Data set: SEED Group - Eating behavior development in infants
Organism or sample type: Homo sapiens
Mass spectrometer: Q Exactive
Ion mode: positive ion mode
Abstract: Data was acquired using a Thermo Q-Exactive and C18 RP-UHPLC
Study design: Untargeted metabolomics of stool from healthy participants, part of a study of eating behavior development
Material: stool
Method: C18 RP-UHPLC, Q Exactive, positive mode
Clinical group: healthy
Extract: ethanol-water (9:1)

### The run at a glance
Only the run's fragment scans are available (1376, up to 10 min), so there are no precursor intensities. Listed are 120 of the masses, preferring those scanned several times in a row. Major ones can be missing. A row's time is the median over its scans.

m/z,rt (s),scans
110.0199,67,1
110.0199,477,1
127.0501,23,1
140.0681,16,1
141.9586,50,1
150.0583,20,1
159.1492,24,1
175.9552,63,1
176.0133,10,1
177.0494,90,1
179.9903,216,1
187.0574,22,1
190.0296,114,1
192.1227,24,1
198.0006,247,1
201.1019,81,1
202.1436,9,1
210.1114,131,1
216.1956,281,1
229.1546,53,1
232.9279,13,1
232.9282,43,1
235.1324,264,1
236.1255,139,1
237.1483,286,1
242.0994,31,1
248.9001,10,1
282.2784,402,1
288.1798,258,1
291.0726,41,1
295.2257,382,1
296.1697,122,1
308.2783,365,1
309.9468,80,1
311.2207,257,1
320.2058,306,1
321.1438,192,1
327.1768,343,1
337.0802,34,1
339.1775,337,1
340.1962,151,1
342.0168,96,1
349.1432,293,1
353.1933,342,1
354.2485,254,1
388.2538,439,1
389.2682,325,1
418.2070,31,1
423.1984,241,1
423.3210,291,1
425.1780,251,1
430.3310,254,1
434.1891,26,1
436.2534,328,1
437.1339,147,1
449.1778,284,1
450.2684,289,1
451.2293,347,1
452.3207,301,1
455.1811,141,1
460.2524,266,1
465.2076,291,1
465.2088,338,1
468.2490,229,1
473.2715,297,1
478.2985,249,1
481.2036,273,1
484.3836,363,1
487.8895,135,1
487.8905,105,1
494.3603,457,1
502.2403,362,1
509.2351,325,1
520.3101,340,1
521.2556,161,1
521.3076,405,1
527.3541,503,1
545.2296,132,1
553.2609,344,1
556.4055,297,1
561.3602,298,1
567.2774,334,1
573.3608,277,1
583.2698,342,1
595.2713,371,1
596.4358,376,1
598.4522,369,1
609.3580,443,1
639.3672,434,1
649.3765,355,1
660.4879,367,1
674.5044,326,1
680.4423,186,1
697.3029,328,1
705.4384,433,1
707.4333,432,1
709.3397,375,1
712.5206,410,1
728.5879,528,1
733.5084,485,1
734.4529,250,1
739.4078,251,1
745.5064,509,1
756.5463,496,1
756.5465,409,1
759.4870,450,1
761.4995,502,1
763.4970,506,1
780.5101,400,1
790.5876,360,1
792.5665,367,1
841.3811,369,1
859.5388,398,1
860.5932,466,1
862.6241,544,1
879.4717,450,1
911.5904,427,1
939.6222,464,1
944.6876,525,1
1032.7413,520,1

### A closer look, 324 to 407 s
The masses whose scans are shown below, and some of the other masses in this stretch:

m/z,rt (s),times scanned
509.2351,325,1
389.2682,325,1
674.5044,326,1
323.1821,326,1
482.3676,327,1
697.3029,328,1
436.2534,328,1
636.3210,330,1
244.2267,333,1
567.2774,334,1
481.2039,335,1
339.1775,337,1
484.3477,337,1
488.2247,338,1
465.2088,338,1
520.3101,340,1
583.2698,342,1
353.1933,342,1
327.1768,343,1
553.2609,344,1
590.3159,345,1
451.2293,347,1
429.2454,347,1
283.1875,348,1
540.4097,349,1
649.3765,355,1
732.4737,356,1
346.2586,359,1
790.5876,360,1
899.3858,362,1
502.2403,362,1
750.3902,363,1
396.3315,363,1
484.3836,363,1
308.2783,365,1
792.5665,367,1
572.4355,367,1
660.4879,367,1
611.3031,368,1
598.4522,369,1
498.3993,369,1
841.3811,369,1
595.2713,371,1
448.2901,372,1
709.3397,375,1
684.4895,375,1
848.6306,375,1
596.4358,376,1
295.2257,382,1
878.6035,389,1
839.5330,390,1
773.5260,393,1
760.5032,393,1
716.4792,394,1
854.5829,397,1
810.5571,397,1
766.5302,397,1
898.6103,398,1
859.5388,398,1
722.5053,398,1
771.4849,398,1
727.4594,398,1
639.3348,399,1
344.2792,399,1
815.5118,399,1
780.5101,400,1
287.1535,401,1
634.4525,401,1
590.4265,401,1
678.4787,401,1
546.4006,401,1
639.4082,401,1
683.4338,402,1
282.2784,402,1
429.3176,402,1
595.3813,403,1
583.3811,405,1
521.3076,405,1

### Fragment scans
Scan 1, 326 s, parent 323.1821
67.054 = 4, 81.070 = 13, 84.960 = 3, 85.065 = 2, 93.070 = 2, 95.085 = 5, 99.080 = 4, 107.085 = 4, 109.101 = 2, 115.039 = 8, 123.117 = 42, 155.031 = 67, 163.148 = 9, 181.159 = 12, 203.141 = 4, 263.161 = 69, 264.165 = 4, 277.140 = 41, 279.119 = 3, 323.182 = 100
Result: Likely formula C16H28O5 ([M+Na]+, ion C16H28NaO5+). (p = 0.95).
Assigned peaks:
m/z 323.182 C16H28NaO5+ precursor
m/z 277.140 C14H22NaO4+
m/z 263.161 C14H24NaO3+
m/z 203.141 C12H20NaO+
m/z 181.159 C12H21O+
m/z 163.148 C12H19+
m/z 155.031 C5H8NaO4+
m/z 123.117 C9H15+
m/z 115.039 C5H7O3+
m/z 107.085 C8H11+
m/z 99.080 C6H11O+
m/z 95.085 C7H11+
m/z 81.070 C6H9+
m/z 67.054 C5H7+

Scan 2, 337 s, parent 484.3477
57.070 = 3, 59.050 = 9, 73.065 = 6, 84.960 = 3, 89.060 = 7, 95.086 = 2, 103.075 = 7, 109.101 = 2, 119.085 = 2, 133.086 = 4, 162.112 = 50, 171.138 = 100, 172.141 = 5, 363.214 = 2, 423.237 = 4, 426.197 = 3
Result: The ion is C23H50NO9+. (p = 0.96).
Assigned peaks:
m/z 171.138 C10H19O2+
m/z 162.112 C7H16NO3+
m/z 103.075 C5H11O2+
m/z 89.060 C4H9O2+
m/z 73.065 C4H9O+
m/z 59.050 C3H7O+

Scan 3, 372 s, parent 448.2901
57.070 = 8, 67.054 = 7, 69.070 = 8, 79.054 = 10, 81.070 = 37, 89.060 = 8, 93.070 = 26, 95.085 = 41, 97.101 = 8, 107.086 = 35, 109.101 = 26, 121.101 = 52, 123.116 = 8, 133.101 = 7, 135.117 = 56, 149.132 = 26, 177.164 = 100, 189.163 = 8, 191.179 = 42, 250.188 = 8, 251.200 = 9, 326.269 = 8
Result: Tentative composition C22H42NO8+. (p = 0.69).
Assigned peaks:
m/z 326.269 C19H36NO3+
m/z 251.200 C16H27O2+
m/z 191.179 C14H23+
m/z 189.163 C14H21+
m/z 177.164 C13H21+
m/z 149.132 C11H17+
m/z 135.117 C10H15+
m/z 123.116 C9H15+
m/z 121.101 C9H13+
m/z 109.101 C8H13+
m/z 107.086 C8H11+
m/z 97.101 C7H13+
m/z 95.085 C7H11+
m/z 93.070 C7H9+
m/z 89.060 C4H9O2+
m/z 81.070 C6H9+
m/z 79.054 C6H7+
m/z 69.070 C5H9+
m/z 67.054 C5H7+
m/z 57.070 C4H9+

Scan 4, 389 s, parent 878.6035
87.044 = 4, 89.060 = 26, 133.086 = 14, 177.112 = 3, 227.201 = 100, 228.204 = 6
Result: [M+NH4]+ of C42H84O17; probably CCCCCCCCCCCC(=O)OCCOCCOCCOCCOCCOCCOCCOCCOCCOCCOCCOCCOCCOCCOCCO or a near isomer. (p = 0.75). Likely class: Fatty Acyls.
Assigned peaks:
m/z 227.201 C14H27O2+
m/z 89.060 C4H9O2+
m/z 87.044 C4H7O2+

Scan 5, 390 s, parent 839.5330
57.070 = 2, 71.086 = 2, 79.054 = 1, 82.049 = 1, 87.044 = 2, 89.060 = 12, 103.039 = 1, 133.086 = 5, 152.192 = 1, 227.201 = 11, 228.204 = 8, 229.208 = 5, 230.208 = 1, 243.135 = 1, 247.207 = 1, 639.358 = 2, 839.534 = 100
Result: [M+Na]+ of C40H80O16; a weak lead is CCCCCCCCCCCC(=O)OCCOCCOCCOCCOCCOCCOCCOCCOCCOCCOCCOCCOCCOCCO or something close to it. (p = 0.59).
Assigned peaks:
m/z 839.534 C40H80NaO16+ precursor
m/z 639.358 C28H56NaO14+
m/z 247.207 C17H27O+
m/z 227.201 C14H27O2+
m/z 103.039 C4H7O3+
m/z 89.060 C4H9O2+
m/z 87.044 C4H7O2+
m/z 79.054 C6H7+
m/z 71.086 C5H11+
m/z 57.070 C4H9+

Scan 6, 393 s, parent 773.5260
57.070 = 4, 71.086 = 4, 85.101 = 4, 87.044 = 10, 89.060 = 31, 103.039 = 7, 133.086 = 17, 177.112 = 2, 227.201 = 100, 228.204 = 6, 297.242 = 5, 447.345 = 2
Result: [M+H]+ of C38H76O15; probably CCCCCCCCCCCC(=O)OCCOCCOCCOCCOCCOCCOCCOCCOCCOCCOCCOCCOCCO or a near isomer. (p = 0.72). Likely class: Fatty Acyls.
Assigned peaks:
m/z 297.242 C18H33O3+
m/z 227.201 C14H27O2+
m/z 103.039 C4H7O3+
m/z 89.060 C4H9O2+
m/z 87.044 C4H7O2+

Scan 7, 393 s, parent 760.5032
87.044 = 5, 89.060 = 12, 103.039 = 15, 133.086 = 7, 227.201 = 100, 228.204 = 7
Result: [M+NH4]+ of C36H70O15; a weak lead is CCCCCCCCCCCC(=O)OCCOCCOCCOCCOCCOCCOCCOCCOCCOCCOCCOCC(=O)O or something close to it. (p = 0.67).
Assigned peaks:
m/z 227.201 C14H27O2+
m/z 103.039 C4H7O3+
m/z 89.060 C4H9O2+
m/z 87.044 C4H7O2+

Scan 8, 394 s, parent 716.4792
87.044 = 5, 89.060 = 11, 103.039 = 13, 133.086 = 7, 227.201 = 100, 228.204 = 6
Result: [M+NH4]+ of C34H66O14; a weak lead is CCCCCCCCCCCC(=O)OCCOCCOCCOCCOCCOCCOCCOCCOCCOCCOCC(=O)O or something close to it. (p = 0.64). Likely class: Carboxylic acids and derivatives.
Assigned peaks:
m/z 227.201 C14H27O2+
m/z 103.039 C4H7O3+
m/z 89.060 C4H9O2+
m/z 87.044 C4H7O2+

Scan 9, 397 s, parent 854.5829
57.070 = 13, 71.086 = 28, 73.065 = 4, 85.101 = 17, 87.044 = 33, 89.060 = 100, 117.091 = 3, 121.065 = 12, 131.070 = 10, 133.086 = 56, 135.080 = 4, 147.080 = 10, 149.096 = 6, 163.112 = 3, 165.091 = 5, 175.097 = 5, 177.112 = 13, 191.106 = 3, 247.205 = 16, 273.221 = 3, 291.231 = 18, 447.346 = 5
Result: [M+NH4]+ of C43H80O15; a weak lead is CCCCCCCCCc1ccc(OCCOCCOCCOCCOCCOCCOCCOCCOCCOCCOCCOCCOCCOCCO)cc1 or something close to it. (p = 0.52).
Possible structures for C43H80O15 [M+NH4]+ (probability):
CCCCCCCCCc1ccc(OCCOCCOCCOCCOCCOCCOCCOCCOCCOCCOCCOCCOCCOCCO)cc1 0.33
CCC(C)CCC(CC)c1ccc(OCCOCCOCCOCCOCCOCCOCCOCCOCCOCCOCCOCCOCCOCCO)cc1 0.06
CCCCCCC(C)(C)c1ccc(OCCOCCOCCOCCOCCOCCOCCOCCOCCOCCOCCOCCOCCOCCO)cc1 0.04
none of these 0.57
Assigned peaks:
m/z 447.346 C28H47O4+
m/z 291.231 C19H31O2+
m/z 247.205 C17H27O+
m/z 177.112 C8H17O4+
m/z 175.097 C8H15O4+
m/z 165.091 C10H13O2+
m/z 149.096 C10H13O+
m/z 147.080 C10H11O+
m/z 131.070 C6H11O3+
m/z 121.065 C8H9O+
m/z 89.060 C4H9O2+
m/z 87.044 C4H7O2+
m/z 85.101 C6H13+
m/z 71.086 C5H11+
m/z 57.070 C4H9+

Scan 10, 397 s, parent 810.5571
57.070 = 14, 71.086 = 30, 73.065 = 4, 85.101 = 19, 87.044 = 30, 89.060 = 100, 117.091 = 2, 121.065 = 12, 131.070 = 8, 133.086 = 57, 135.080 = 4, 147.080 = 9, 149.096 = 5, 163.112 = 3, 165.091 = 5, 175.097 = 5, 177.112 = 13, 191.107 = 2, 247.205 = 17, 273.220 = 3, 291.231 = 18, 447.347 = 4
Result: [M+NH4]+ of C41H76O14; a weak lead is CCCCCCCCCc1ccc(OCCOCCOCCOCCOCCOCCOCCOCCOCCOCCOCCOCCOCCO)cc1 or something close to it. (p = 0.52).
Possible structures for C41H76O14 [M+NH4]+ (probability):
CCCCCCCCCc1ccc(OCCOCCOCCOCCOCCOCCOCCOCCOCCOCCOCCOCCOCCO)cc1 0.23
CCCCCCC(C)(C)c1ccc(OCCOCCOCCOCCOCCOCCOCCOCCOCCOCCOCCOCCOCCO)cc1 0.05
CCC(C)CCC(CC)c1ccc(OCCOCCOCCOCCOCCOCCOCCOCCOCCOCCOCCOCCOCCO)cc1 0.05
CCCCCC(C)(CC)c1ccc(OCCOCCOCCOCCOCCOCCOCCOCCOCCOCCOCCOCCOCCO)cc1 0.03
none of these 0.64
Assigned peaks:
m/z 291.231 C19H31O2+
m/z 247.205 C17H27O+
m/z 177.112 C8H17O4+
m/z 175.097 C8H15O4+
m/z 165.091 C10H13O2+
m/z 149.096 C10H13O+
m/z 147.080 C10H11O+
m/z 131.070 C6H11O3+
m/z 121.065 C8H9O+
m/z 89.060 C4H9O2+
m/z 87.044 C4H7O2+
m/z 85.101 C6H13+
m/z 71.086 C5H11+
m/z 57.070 C4H9+

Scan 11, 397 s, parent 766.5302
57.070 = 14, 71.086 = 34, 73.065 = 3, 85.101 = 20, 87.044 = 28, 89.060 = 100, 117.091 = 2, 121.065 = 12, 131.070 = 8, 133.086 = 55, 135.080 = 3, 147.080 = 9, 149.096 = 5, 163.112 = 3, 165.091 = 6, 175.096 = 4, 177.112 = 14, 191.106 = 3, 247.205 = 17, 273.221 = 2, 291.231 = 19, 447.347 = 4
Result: [M+NH4]+ of C39H72O13; a weak lead is CCCCCCCCCc1ccc(OCCOCCOCCOCCOCCOCCOCCOCCOCCOCCOCCOCCO)cc1 or something close to it. (p = 0.52).
Possible structures for C39H72O13 [M+NH4]+ (probability):
CCCCCCCCCc1ccc(OCCOCCOCCOCCOCCOCCOCCOCCOCCOCCOCCOCCO)cc1 0.33
CCCCCCC(C)(C)c1ccc(OCCOCCOCCOCCOCCOCCOCCOCCOCCOCCOCCOCCO)cc1 0.04
none of these 0.63
Assigned peaks:
m/z 291.231 C19H31O2+
m/z 247.205 C17H27O+
m/z 177.112 C8H17O4+
m/z 175.096 C8H15O4+
m/z 165.091 C10H13O2+
m/z 149.096 C10H13O+
m/z 147.080 C10H11O+
m/z 131.070 C6H11O3+
m/z 121.065 C8H9O+
m/z 89.060 C4H9O2+
m/z 87.044 C4H7O2+
m/z 85.101 C6H13+
m/z 71.086 C5H11+
m/z 57.070 C4H9+

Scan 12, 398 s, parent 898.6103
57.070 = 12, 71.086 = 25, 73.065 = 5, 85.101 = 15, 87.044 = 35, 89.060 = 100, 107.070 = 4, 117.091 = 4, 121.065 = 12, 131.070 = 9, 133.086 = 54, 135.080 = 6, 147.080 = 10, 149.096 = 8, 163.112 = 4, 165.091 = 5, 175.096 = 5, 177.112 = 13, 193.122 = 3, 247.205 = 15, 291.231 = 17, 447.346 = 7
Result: [M+NH4]+ of C45H84O16; a weak lead is CCCCCCCCCc1ccc(OCCOCCOCCOCCOCCOCCOCCOCCOCCOCCOCCOCCOCCOCCOCCO)cc1 or something close to it. (p = 0.52).
Possible structures for C45H84O16 [M+NH4]+ (probability):
CCCCCCCCCc1ccc(OCCOCCOCCOCCOCCOCCOCCOCCOCCOCCOCCOCCOCCOCCOCCO)cc1 0.39
CCC(C)CCC(CC)c1ccc(OCCOCCOCCOCCOCCOCCOCCOCCOCCOCCOCCOCCOCCOCCOCCO)cc1 0.04
none of these 0.57
Assigned peaks:
m/z 447.346 C28H47O4+
m/z 291.231 C19H31O2+
m/z 247.205 C17H27O+
m/z 177.112 C8H17O4+
m/z 175.096 C8H15O4+
m/z 165.091 C10H13O2+
m/z 163.112 C11H15O+
m/z 149.096 C10H13O+
m/z 147.080 C10H11O+
m/z 135.080 C9H11O+
m/z 131.070 C6H11O3+
m/z 121.065 C8H9O+
m/z 89.060 C4H9O2+
m/z 87.044 C4H7O2+
m/z 85.101 C6H13+
m/z 73.065 C4H9O+
m/z 71.086 C5H11+
m/z 57.070 C4H9+

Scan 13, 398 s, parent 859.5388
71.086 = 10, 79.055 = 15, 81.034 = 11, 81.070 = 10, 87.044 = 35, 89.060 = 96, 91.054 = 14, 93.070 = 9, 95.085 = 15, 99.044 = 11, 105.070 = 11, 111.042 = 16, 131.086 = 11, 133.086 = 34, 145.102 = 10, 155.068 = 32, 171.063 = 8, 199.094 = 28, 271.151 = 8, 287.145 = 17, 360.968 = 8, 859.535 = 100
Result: Elutes with scan 9, and the two masses fit one molecule, C43H80O15, as [M+NH4]+ there and [M+Na]+ here. The ion is then C43H80NaO15+.
Possible structures for C43H80O15 [M+Na]+ (probability):
CCCCCCCCCc1ccc(OCCOCCOCCOCCOCCOCCOCCOCCOCCOCCOCCOCCOCCOCCO)cc1 0.23
none of these 0.77
Assigned peaks:
m/z 859.535 C43H80NaO15+ precursor
m/z 287.145 C12H24NaO6+
m/z 271.151 C12H24NaO5+
m/z 199.094 C8H16NaO4+
m/z 171.063 C6H12NaO4+
m/z 155.068 C6H12NaO3+
m/z 145.102 C11H13+
m/z 131.086 C10H11+
m/z 111.042 C4H8NaO2+
m/z 105.070 C8H9+
m/z 99.044 C5H7O2+
m/z 95.085 C7H11+
m/z 93.070 C7H9+
m/z 91.054 C7H7+
m/z 89.060 C4H9O2+
m/z 87.044 C4H7O2+
m/z 81.070 C6H9+
m/z 81.034 C5H5O+
m/z 79.055 C6H7+
m/z 71.086 C5H11+

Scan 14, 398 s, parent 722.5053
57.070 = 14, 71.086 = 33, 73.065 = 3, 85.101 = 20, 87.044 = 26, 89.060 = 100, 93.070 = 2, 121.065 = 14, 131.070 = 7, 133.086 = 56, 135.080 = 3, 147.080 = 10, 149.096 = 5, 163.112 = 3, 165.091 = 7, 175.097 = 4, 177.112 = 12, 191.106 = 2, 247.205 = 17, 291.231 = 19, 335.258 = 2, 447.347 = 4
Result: [M+NH4]+ of C37H68O12; a weak lead is CCCCCCCCCc1ccc(OCCOCCOCCOCCOCCOCCOCCOCCOCCOCCOCCO)cc1 or something close to it. (p = 0.53). Likely class: Phenol ethers.
Possible structures for C37H68O12 [M+NH4]+ (probability):
CCCCCCCCCc1ccc(OCCOCCOCCOCCOCCOCCOCCOCCOCCOCCOCCO)cc1 0.37
CCCCCCC(C)(C)c1ccc(OCCOCCOCCOCCOCCOCCOCCOCCOCCOCCOCCO)cc1 0.11
CCC(C)CCC(CC)c1ccc(OCCOCCOCCOCCOCCOCCOCCOCCOCCOCCOCCO)cc1 0.06
none of these 0.46
Assigned peaks:
m/z 291.231 C19H31O2+
m/z 247.205 C17H27O+
m/z 177.112 C8H17O4+
m/z 165.091 C10H13O2+
m/z 149.096 C10H13O+
m/z 147.080 C10H11O+
m/z 131.070 C6H11O3+
m/z 121.065 C8H9O+
m/z 89.060 C4H9O2+
m/z 87.044 C4H7O2+
m/z 85.101 C6H13+
m/z 71.086 C5H11+
m/z 57.070 C4H9+

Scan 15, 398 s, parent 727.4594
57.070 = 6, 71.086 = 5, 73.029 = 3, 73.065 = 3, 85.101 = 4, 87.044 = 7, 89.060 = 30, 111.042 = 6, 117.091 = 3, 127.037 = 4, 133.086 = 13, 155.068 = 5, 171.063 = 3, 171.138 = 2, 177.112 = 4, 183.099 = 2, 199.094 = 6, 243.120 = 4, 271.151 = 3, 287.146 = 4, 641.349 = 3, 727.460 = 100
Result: Comes out with scan 14, and the two masses fit one molecule, C37H68O12, as [M+NH4]+ there and [M+Na]+ here. That would make the ion C37H68NaO12+.
Possible structures for C37H68O12 [M+Na]+ (probability):
CCCCCCC(C)(C)c1ccc(OCCOCCOCCOCCOCCOCCOCCOCCOCCOCCOCCO)cc1 0.14
CCCCCCCCCc1ccc(OCCOCCOCCOCCOCCOCCOCCOCCOCCOCCOCCO)cc1 0.06
none of these 0.80
Assigned peaks:
m/z 727.460 C37H68NaO12+ precursor
m/z 641.349 C31H54NaO12+
m/z 287.146 C12H24NaO6+
m/z 271.151 C12H24NaO5+
m/z 243.120 C10H20NaO5+
m/z 199.094 C8H16NaO4+
m/z 183.099 C8H16NaO3+
m/z 177.112 C8H17O4+
m/z 171.138 C10H19O2+
m/z 171.063 C6H12NaO4+
m/z 155.068 C6H12NaO3+
m/z 127.037 C4H8NaO3+
m/z 117.091 C6H13O2+
m/z 111.042 C4H8NaO2+
m/z 89.060 C4H9O2+
m/z 87.044 C4H7O2+
m/z 85.101 C6H13+
m/z 73.065 C4H9O+
m/z 73.029 C3H5O2+
m/z 71.086 C5H11+
m/z 57.070 C4H9+

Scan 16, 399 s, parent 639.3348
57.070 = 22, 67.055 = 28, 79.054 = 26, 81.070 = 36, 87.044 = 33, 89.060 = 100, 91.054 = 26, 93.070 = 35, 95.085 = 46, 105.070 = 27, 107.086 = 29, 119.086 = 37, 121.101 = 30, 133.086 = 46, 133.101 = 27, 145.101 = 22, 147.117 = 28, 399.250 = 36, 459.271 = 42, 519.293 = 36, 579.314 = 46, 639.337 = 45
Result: Mass differences fit C2H4O2 to 579.314, C6H12O6 to 459.271. Small ions: 147.117 C11H15+, 145.101 C11H13+, 121.101 C9H13+, 119.086 C9H11+, 107.086 C8H11+, 105.070 C8H9+, 95.085 C7H11+, 93.070 C7H9+, 91.054 C7H7+, 89.060 C4H9O2+, 87.044 C4H7O2+, 81.070 C6H9+, 79.054 C6H7+, 67.055 C5H7+, 57.070 C4H9+. Commonly read as 91.054 (benzyl or tropylium), 89.060 (polyethylene glycol unit), though other structures fit. Formula candidates: C31H52NaO12+ 0.20.

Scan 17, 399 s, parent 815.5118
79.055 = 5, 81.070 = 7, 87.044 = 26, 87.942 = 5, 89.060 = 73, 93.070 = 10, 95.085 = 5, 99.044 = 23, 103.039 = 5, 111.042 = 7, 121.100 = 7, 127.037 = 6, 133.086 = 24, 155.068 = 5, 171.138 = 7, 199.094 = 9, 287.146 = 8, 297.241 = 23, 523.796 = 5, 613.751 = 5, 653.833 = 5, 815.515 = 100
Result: Comes out with scan 10, and the two masses fit one molecule, C41H76O14, as [M+NH4]+ there and [M+Na]+ here. So this ion is probably C41H76NaO14+.
Possible structures for C41H76O14 [M+Na]+ (probability):
CCCCCCCCCc1ccc(OCCOCCOCCOCCOCCOCCOCCOCCOCCOCCOCCOCCOCCO)cc1 0.43
none of these 0.57
Assigned peaks:
m/z 815.515 C41H76NaO14+ precursor
m/z 297.241 C18H33O3+
m/z 287.146 C12H24NaO6+
m/z 199.094 C8H16NaO4+
m/z 171.138 C10H19O2+
m/z 155.068 C6H12NaO3+
m/z 127.037 C4H8NaO3+
m/z 121.100 C9H13+
m/z 111.042 C4H8NaO2+
m/z 103.039 C4H7O3+
m/z 99.044 C5H7O2+
m/z 95.085 C7H11+
m/z 93.070 C7H9+
m/z 89.060 C4H9O2+
m/z 87.044 C4H7O2+
m/z 81.070 C6H9+
m/z 79.055 C6H7+

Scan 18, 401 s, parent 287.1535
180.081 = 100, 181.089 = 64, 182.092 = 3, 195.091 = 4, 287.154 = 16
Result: Likely formula C20H18N2 ([M+H]+, ion C20H19N2+). (p = 0.72).
Assigned peaks:
m/z 287.154 C20H19N2+ precursor
m/z 181.089 C13H11N+•
m/z 180.081 C13H10N+

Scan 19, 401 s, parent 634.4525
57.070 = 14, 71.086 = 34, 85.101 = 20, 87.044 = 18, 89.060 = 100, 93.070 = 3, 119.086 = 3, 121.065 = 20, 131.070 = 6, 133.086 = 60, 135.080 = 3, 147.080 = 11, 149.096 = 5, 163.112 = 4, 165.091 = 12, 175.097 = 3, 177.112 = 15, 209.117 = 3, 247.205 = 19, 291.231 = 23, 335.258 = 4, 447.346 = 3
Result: C33H60O10, seen as [M+NH4]+. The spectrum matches Nonoxynol-9, CCCCCCCCCc1ccc(OCCOCCOCCOCCOCCOCCOCCOCCOCCO)cc1 (MSI level 2).
Assigned peaks:
m/z 335.258 C21H35O3+ from *CCOCCOCCOc1ccc(CCCCCCCCC)cc1
m/z 291.231 C19H31O2+ from *CCOCCOc1ccc(CCCCCCCCC)cc1
m/z 247.205 C17H27O+ from *CCOc1ccc(CCCCCCCCC)cc1
m/z 209.117 C12H17O3+
m/z 177.112 C8H17O4+ from *CCOCCOCCOCCO
m/z 175.097 C8H15O4+
m/z 165.091 C10H13O2+
m/z 163.112 C11H15O+
m/z 149.096 C10H13O+
m/z 147.080 C10H11O+
m/z 135.080 C9H11O+
m/z 131.070 C6H11O3+
m/z 121.065 C8H9O+
m/z 119.086 C9H11+
m/z 93.070 C7H9+
m/z 89.060 C4H9O2+ from *CCOCCO
m/z 87.044 C4H7O2+
m/z 85.101 C6H13+ from *CCCCCC
m/z 71.086 C5H11+ from *CCCCC
m/z 57.070 C4H9+ from *CCCC

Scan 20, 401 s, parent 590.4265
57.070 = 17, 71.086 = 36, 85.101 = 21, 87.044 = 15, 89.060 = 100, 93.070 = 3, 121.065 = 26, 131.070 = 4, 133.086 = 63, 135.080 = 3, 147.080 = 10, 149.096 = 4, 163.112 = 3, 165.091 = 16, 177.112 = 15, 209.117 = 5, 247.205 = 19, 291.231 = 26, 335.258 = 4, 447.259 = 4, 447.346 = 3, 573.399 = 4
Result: [M+NH4]+ of C31H56O9; a weak lead is CCCCCCCCCc1ccc(OCCOCCOCCOCCOCCOCCOCCOCCO)cc1 or something close to it. (p = 0.52). Likely class: Phenol ethers.
Possible structures for C31H56O9 [M+NH4]+ (probability):
CCCCCCCCCc1ccc(OCCOCCOCCOCCOCCOCCOCCOCCO)cc1 0.30
CCCCCCC(C)(C)c1ccc(OCCOCCOCCOCCOCCOCCOCCOCCO)cc1 0.20
none of these 0.50
Assigned peaks:
m/z 291.231 C19H31O2+
m/z 247.205 C17H27O+
m/z 209.117 C12H17O3+
m/z 165.091 C10H13O2+
m/z 149.096 C10H13O+
m/z 147.080 C10H11O+
m/z 131.070 C6H11O3+
m/z 121.065 C8H9O+
m/z 87.044 C4H7O2+
m/z 85.101 C6H13+
m/z 71.086 C5H11+
m/z 57.070 C4H9+

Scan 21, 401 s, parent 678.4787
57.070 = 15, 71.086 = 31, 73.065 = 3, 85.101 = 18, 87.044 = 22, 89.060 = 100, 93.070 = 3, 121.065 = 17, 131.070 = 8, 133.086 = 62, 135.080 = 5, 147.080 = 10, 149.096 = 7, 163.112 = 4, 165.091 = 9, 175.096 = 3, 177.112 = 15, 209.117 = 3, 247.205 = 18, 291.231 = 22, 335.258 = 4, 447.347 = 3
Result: [M+NH4]+ of C35H64O11; a weak lead is CCCCCCCCCc1ccc(OCCOCCOCCOCCOCCOCCOCCOCCOCCOCCO)cc1 or something close to it. (p = 0.52). Likely class: Phenol ethers.
Possible structures for C35H64O11 [M+NH4]+ (probability):
CCCCCCCCCc1ccc(OCCOCCOCCOCCOCCOCCOCCOCCOCCOCCO)cc1 0.18
CCCCCCC(C)(C)c1ccc(OCCOCCOCCOCCOCCOCCOCCOCCOCCOCCO)cc1 0.14
CC(C)CC(C)CC(C)c1ccc(OCCOCCOCCOCCOCCOCCOCCOCCOCCOCCO)cc1 0.06
none of these 0.62
Assigned peaks:
m/z 291.231 C19H31O2+
m/z 247.205 C17H27O+
m/z 177.112 C8H17O4+
m/z 165.091 C10H13O2+
m/z 163.112 C11H15O+
m/z 149.096 C10H13O+
m/z 147.080 C10H11O+
m/z 135.080 C9H11O+
m/z 131.070 C6H11O3+
m/z 121.065 C8H9O+
m/z 89.060 C4H9O2+
m/z 87.044 C4H7O2+
m/z 85.101 C6H13+
m/z 71.086 C5H11+
m/z 57.070 C4H9+

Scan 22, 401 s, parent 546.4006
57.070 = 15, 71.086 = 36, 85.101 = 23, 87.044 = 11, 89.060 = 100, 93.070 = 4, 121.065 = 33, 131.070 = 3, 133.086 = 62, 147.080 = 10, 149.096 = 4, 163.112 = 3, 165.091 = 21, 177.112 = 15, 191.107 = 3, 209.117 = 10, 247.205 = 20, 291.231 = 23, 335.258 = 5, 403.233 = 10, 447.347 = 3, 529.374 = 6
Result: [M+NH4]+ of C29H52O8; a weak lead is CCCCCCCCCc1ccc(OCCOCCOCCOCCOCCOCCOCCO)cc1 or something close to it. (p = 0.52).
Possible structures for C29H52O8 [M+NH4]+ (probability):
CCCCCCCCCc1ccc(OCCOCCOCCOCCOCCOCCOCCO)cc1 0.22
CCCCCCC(C)(C)c1ccc(OCCOCCOCCOCCOCCOCCOCCO)cc1 0.18
none of these 0.60
Assigned peaks:
m/z 529.374 C29H53O8+
m/z 403.233 C20H35O8+
m/z 291.231 C19H31O2+
m/z 247.205 C17H27O+
m/z 209.117 C12H17O3+
m/z 165.091 C10H13O2+
m/z 149.096 C10H13O+
m/z 147.080 C10H11O+
m/z 121.065 C8H9O+
m/z 93.070 C7H9+
m/z 87.044 C4H7O2+
m/z 85.101 C6H13+
m/z 71.086 C5H11+
m/z 57.070 C4H9+

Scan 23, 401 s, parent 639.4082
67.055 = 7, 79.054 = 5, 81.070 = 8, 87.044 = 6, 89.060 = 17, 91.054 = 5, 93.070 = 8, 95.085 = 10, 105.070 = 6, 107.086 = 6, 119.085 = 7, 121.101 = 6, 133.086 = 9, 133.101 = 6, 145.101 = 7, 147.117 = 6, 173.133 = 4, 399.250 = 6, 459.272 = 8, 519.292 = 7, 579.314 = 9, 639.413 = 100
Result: Comes out with scan 19, and the two masses fit one molecule, C33H60O10, as [M+NH4]+ there and [M+Na]+ here. Going by this scan only: Tentative composition C35H59O10+. A better scan would help confirm this. (p = 0.79).
Assigned peaks:
m/z 639.413 C35H59O10+ precursor
m/z 173.133 C13H17+
m/z 147.117 C11H15+
m/z 145.101 C11H13+
m/z 121.101 C9H13+
m/z 119.085 C9H11+
m/z 107.086 C8H11+
m/z 105.070 C8H9+
m/z 95.085 C7H11+
m/z 93.070 C7H9+
m/z 91.054 C7H7+
m/z 87.044 C4H7O2+
m/z 81.070 C6H9+
m/z 79.054 C6H7+
m/z 67.055 C5H7+

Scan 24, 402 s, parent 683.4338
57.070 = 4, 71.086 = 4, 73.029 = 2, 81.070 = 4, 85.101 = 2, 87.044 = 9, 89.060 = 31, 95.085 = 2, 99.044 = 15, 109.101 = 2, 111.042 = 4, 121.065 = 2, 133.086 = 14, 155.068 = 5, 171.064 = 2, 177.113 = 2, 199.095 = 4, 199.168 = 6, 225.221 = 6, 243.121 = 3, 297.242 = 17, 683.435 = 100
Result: Appears at about the same time as scan 21, and together they fit one molecule, C35H64O11, as [M+NH4]+ there and [M+Na]+ here. So this ion is probably C35H64NaO11+.
Possible structures for C35H64O11 [M+Na]+ (probability):
CCCCCCC(C)(C)c1ccc(OCCOCCOCCOCCOCCOCCOCCOCCOCCOCCO)cc1 0.10
CCCCCCCCCc1ccc(OCCOCCOCCOCCOCCOCCOCCOCCOCCOCCO)cc1 0.05
none of these 0.85
Assigned peaks:
m/z 683.435 C35H64NaO11+ precursor
m/z 297.242 C18H33O3+
m/z 243.121 C10H20NaO5+
m/z 225.221 C15H29O+
m/z 199.168 C12H23O2+
m/z 199.095 C8H16NaO4+
m/z 177.113 C8H17O4+
m/z 171.064 C6H12NaO4+
m/z 155.068 C6H12NaO3+
m/z 121.065 C8H9O+
m/z 111.042 C4H8NaO2+
m/z 109.101 C8H13+
m/z 99.044 C5H7O2+
m/z 95.085 C7H11+
m/z 89.060 C4H9O2+
m/z 87.044 C4H7O2+
m/z 85.101 C6H13+
m/z 81.070 C6H9+
m/z 73.029 C3H5O2+
m/z 71.086 C5H11+
m/z 57.070 C4H9+

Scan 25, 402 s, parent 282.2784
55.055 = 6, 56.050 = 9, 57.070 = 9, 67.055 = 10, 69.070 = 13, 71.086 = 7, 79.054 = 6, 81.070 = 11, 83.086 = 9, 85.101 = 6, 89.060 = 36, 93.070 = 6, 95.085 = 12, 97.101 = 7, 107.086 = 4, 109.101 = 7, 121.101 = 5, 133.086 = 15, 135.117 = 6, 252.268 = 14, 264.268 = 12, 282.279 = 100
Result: The ion is C18H36NO+. (p = 1.00). Likely class: Fatty Acyls.
Assigned peaks:
m/z 282.279 C18H36NO+ precursor
m/z 264.268 C18H34N+
m/z 252.268 C17H34N+
m/z 135.117 C10H15+
m/z 121.101 C9H13+
m/z 109.101 C8H13+
m/z 107.086 C8H11+
m/z 97.101 C7H13+
m/z 95.085 C7H11+
m/z 93.070 C7H9+
m/z 85.101 C6H13+
m/z 83.086 C6H11+
m/z 81.070 C6H9+
m/z 79.054 C6H7+
m/z 71.086 C5H11+
m/z 69.070 C5H9+
m/z 67.055 C5H7+
m/z 57.070 C4H9+
m/z 56.050 C3H6N+
m/z 55.055 C4H7+

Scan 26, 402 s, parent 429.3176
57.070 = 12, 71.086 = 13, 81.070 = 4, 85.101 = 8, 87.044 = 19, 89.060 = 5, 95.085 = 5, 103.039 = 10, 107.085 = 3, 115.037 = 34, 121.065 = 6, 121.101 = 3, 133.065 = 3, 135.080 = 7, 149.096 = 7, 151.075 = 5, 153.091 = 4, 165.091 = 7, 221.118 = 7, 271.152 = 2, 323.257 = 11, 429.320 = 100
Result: Small ions: 149.096 C10H13O+, 121.101 C9H13+, 121.065 C8H9O+, 107.085 C8H11+, 103.039 C4H7O3+, 95.085 C7H11+, 89.060 C4H9O2+, 87.044 C4H7O2+, 85.101 C6H13+, 81.070 C6H9+, 71.086 C5H11+, 57.070 C4H9+.

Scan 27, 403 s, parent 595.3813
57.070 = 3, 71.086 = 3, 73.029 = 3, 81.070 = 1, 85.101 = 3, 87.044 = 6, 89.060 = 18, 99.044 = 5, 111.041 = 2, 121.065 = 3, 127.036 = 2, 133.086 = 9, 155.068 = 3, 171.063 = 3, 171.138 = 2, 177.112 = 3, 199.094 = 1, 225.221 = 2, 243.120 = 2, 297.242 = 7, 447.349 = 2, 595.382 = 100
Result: Appears at about the same time as scan 20, and the two masses fit one molecule, C31H56O9, as [M+NH4]+ there and [M+Na]+ here. Likely CCCCCCCCCc1ccc(OCCOCCOCCOCCOCCOCCOCCOCCO)cc1 (C31H56O9, [M+Na]+). (p = 0.71).
Possible structures for C31H56O9 [M+Na]+ (probability):
CCCCCCCCCc1ccc(OCCOCCOCCOCCOCCOCCOCCOCCO)cc1 0.71
none of these 0.29
Assigned peaks:
m/z 595.382 C31H56NaO9+ precursor
m/z 297.242 C18H33O3+
m/z 243.120 C10H20NaO5+
m/z 225.221 C15H29O+
m/z 199.094 C8H16NaO4+
m/z 171.138 C10H19O2+
m/z 171.063 C6H12NaO4+
m/z 155.068 C6H12NaO3+
m/z 127.036 C4H8NaO3+
m/z 121.065 C8H9O+
m/z 111.041 C4H8NaO2+
m/z 99.044 C5H7O2+
m/z 87.044 C4H7O2+
m/z 85.101 C6H13+ from *CCCCCC
m/z 81.070 C6H9+
m/z 73.029 C3H5O2+
m/z 71.086 C5H11+ from *CCCCC
m/z 57.070 C4H9+ from *CCCC

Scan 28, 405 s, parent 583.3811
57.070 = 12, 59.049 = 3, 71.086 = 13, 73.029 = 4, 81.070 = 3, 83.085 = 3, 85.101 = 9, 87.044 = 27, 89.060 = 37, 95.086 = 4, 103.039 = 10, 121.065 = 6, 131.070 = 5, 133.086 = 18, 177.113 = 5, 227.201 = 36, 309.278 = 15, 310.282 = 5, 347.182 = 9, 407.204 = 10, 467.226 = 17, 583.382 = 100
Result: Small ions: 131.070 C6H11O3+, 121.065 C8H9O+, 103.039 C4H7O3+, 95.086 C7H11+, 89.060 C4H9O2+, 87.044 C4H7O2+, 85.101 C6H13+, 83.085 C6H11+, 81.070 C6H9+, 73.029 C3H5O2+, 71.086 C5H11+, 59.049 C3H7O+, 57.070 C4H9+. Commonly read as 89.060 (polyethylene glycol unit), though other structures fit.

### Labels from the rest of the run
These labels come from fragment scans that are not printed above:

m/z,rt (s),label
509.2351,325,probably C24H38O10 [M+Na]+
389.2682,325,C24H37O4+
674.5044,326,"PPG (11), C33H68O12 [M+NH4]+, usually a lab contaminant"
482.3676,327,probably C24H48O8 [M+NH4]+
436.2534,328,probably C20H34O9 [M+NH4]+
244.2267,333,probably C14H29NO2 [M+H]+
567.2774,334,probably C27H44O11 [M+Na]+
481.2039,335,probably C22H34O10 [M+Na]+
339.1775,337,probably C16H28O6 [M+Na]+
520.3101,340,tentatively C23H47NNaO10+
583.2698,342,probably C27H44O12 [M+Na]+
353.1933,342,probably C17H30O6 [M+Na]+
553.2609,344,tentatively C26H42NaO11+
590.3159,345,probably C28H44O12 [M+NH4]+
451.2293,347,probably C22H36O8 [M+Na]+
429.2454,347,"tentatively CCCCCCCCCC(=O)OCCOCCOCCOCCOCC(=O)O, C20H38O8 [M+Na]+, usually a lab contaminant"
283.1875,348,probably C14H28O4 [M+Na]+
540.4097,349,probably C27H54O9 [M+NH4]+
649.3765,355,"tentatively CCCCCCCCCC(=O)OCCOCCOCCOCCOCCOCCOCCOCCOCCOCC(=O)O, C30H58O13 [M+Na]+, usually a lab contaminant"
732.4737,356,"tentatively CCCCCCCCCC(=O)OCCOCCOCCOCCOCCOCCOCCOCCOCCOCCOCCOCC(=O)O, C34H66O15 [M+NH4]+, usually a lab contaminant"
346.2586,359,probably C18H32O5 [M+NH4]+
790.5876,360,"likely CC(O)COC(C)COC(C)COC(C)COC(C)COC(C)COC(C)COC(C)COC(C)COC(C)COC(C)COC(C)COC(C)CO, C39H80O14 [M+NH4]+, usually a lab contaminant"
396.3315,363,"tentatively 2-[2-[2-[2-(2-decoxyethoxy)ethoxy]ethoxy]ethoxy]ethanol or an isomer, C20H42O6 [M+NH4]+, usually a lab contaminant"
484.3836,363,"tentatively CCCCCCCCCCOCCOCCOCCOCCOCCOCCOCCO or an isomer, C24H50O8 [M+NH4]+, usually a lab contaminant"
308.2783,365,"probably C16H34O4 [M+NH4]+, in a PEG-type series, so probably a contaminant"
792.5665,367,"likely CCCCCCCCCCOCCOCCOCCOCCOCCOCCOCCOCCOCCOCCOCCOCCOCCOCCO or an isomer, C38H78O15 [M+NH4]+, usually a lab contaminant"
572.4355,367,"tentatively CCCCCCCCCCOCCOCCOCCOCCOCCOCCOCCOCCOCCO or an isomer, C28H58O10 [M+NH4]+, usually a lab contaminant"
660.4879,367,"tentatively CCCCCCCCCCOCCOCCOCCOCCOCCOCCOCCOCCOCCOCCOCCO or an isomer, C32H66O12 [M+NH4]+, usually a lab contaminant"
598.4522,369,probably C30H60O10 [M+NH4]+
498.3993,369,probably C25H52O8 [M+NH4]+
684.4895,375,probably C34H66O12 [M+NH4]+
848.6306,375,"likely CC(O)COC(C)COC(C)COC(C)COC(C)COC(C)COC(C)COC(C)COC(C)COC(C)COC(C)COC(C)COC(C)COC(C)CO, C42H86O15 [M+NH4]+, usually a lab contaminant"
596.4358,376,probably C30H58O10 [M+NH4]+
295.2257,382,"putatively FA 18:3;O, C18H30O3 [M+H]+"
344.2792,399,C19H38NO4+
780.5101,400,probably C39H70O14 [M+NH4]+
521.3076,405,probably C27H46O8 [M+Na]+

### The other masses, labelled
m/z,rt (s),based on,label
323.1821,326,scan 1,probably C16H28O5 [M+Na]+
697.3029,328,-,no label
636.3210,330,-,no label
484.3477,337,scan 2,C23H50NO9+
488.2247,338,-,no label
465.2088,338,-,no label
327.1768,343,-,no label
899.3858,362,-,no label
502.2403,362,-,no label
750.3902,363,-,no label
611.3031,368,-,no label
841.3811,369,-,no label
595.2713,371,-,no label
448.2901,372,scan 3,tentatively C22H42NO8+
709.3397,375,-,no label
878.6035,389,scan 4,"likely CCCCCCCCCCCC(=O)OCCOCCOCCOCCOCCOCCOCCOCCOCCOCCOCCOCCOCCOCCOCCO or an isomer, C42H84O17 [M+NH4]+, usually a lab contaminant"
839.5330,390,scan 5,"tentatively CCCCCCCCCCCC(=O)OCCOCCOCCOCCOCCOCCOCCOCCOCCOCCOCCOCCOCCOCCO or an isomer, C40H80O16 [M+Na]+, usually a lab contaminant"
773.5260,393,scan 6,"likely CCCCCCCCCCCC(=O)OCCOCCOCCOCCOCCOCCOCCOCCOCCOCCOCCOCCOCCO or an isomer, C38H76O15 [M+H]+, usually a lab contaminant"
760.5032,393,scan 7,"tentatively CCCCCCCCCCCC(=O)OCCOCCOCCOCCOCCOCCOCCOCCOCCOCCOCCOCC(=O)O or an isomer, C36H70O15 [M+NH4]+, usually a lab contaminant"
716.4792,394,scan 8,"tentatively CCCCCCCCCCCC(=O)OCCOCCOCCOCCOCCOCCOCCOCCOCCOCCOCC(=O)O or an isomer, C34H66O14 [M+NH4]+, usually a lab contaminant"
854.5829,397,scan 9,"tentatively CCCCCCCCCc1ccc(OCCOCCOCCOCCOCCOCCOCCOCCOCCOCCOCCOCCOCCOCCO)cc1 or an isomer, C43H80O15 [M+NH4]+, usually a lab contaminant"
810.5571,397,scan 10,"tentatively CCCCCCCCCc1ccc(OCCOCCOCCOCCOCCOCCOCCOCCOCCOCCOCCOCCOCCO)cc1 or an isomer, C41H76O14 [M+NH4]+, usually a lab contaminant"
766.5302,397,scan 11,"tentatively CCCCCCCCCc1ccc(OCCOCCOCCOCCOCCOCCOCCOCCOCCOCCOCCOCCO)cc1 or an isomer, C39H72O13 [M+NH4]+, usually a lab contaminant"
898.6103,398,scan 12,"tentatively CCCCCCCCCc1ccc(OCCOCCOCCOCCOCCOCCOCCOCCOCCOCCOCCOCCOCCOCCOCCO)cc1 or an isomer, C45H84O16 [M+NH4]+, usually a lab contaminant"
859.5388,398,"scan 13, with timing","probably [M+Na]+ of the molecule that gives 854.5829 (C43H80O15), usually a lab contaminant"
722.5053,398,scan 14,"tentatively CCCCCCCCCc1ccc(OCCOCCOCCOCCOCCOCCOCCOCCOCCOCCOCCO)cc1 or an isomer, C37H68O12 [M+NH4]+, usually a lab contaminant"
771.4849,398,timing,"probably [M+Na]+ of the molecule that gives 766.5302 (C39H72O13), usually a lab contaminant"
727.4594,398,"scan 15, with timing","probably [M+Na]+ of the molecule that gives 722.5053 (C37H68O12), usually a lab contaminant"
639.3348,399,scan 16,no label
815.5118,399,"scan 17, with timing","probably [M+Na]+ of the molecule that gives 810.5571 (C41H76O14), usually a lab contaminant"
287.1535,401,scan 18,probably C20H18N2 [M+H]+
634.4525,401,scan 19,"putatively Nonoxynol-9, C33H60O10 [M+NH4]+, usually a lab contaminant"
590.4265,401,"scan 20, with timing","probably [M+NH4]+ of the molecule that gives 595.3813 (likely CCCCCCCCCc1ccc(OCCOCCOCCOCCOCCOCCOCCOCCO)cc1), usually a lab contaminant"
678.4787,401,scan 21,"tentatively CCCCCCCCCc1ccc(OCCOCCOCCOCCOCCOCCOCCOCCOCCOCCO)cc1 or an isomer, C35H64O11 [M+NH4]+, usually a lab contaminant"
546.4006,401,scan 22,"tentatively CCCCCCCCCc1ccc(OCCOCCOCCOCCOCCOCCOCCO)cc1 or an isomer, C29H52O8 [M+NH4]+, usually a lab contaminant"
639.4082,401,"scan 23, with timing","tentatively C35H59O10+, though it may just be [M+Na]+ of the molecule that gives 634.4525 (putatively Nonoxynol-9), usually a lab contaminant"
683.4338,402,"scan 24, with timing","probably [M+Na]+ of the molecule that gives 678.4787 (C35H64O11), usually a lab contaminant"
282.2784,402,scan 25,C18H36NO+
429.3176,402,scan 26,no label
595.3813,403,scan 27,"likely CCCCCCCCCc1ccc(OCCOCCOCCOCCOCCOCCOCCOCCO)cc1, C31H56O9 [M+Na]+, usually a lab contaminant"
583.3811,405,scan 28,no label

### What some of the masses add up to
- At 397 s, 2 masses probably come from one molecule, tentatively CCCCCCCCCc1ccc(OCCOCCOCCOCCOCCOCCOCCOCCOCCOCCOCCOCCOCCOCCO)cc1 or an isomer (C43H80O15), usually a lab contaminant: 854.5829 [M+NH4]+ and 859.5388 [M+Na]+.
- At 397 s, 2 masses probably come from one molecule, tentatively CCCCCCCCCc1ccc(OCCOCCOCCOCCOCCOCCOCCOCCOCCOCCOCCOCCOCCO)cc1 or an isomer (C41H76O14), usually a lab contaminant: 810.5571 [M+NH4]+ and 815.5118 [M+Na]+.
- At 397 s, 2 masses probably come from one molecule, tentatively CCCCCCCCCc1ccc(OCCOCCOCCOCCOCCOCCOCCOCCOCCOCCOCCOCCO)cc1 or an isomer (C39H72O13), usually a lab contaminant: 766.5302 [M+NH4]+ and 771.4849 [M+Na]+.
- At 398 s, 2 masses probably come from one molecule, tentatively CCCCCCCCCc1ccc(OCCOCCOCCOCCOCCOCCOCCOCCOCCOCCOCCO)cc1 or an isomer (C37H68O12), usually a lab contaminant: 722.5053 [M+NH4]+ and 727.4594 [M+Na]+.
- At 401 s, 2 masses probably come from one molecule, tentatively CCCCCCCCCc1ccc(OCCOCCOCCOCCOCCOCCOCCOCCOCCOCCO)cc1 or an isomer (C35H64O11), usually a lab contaminant: 678.4787 [M+NH4]+ and 683.4338 [M+Na]+.
- At 403 s, 2 masses probably come from one molecule, likely CCCCCCCCCc1ccc(OCCOCCOCCOCCOCCOCCOCCOCCO)cc1 (C31H56O9), usually a lab contaminant: 595.3813 [M+Na]+ and 590.4265 [M+NH4]+.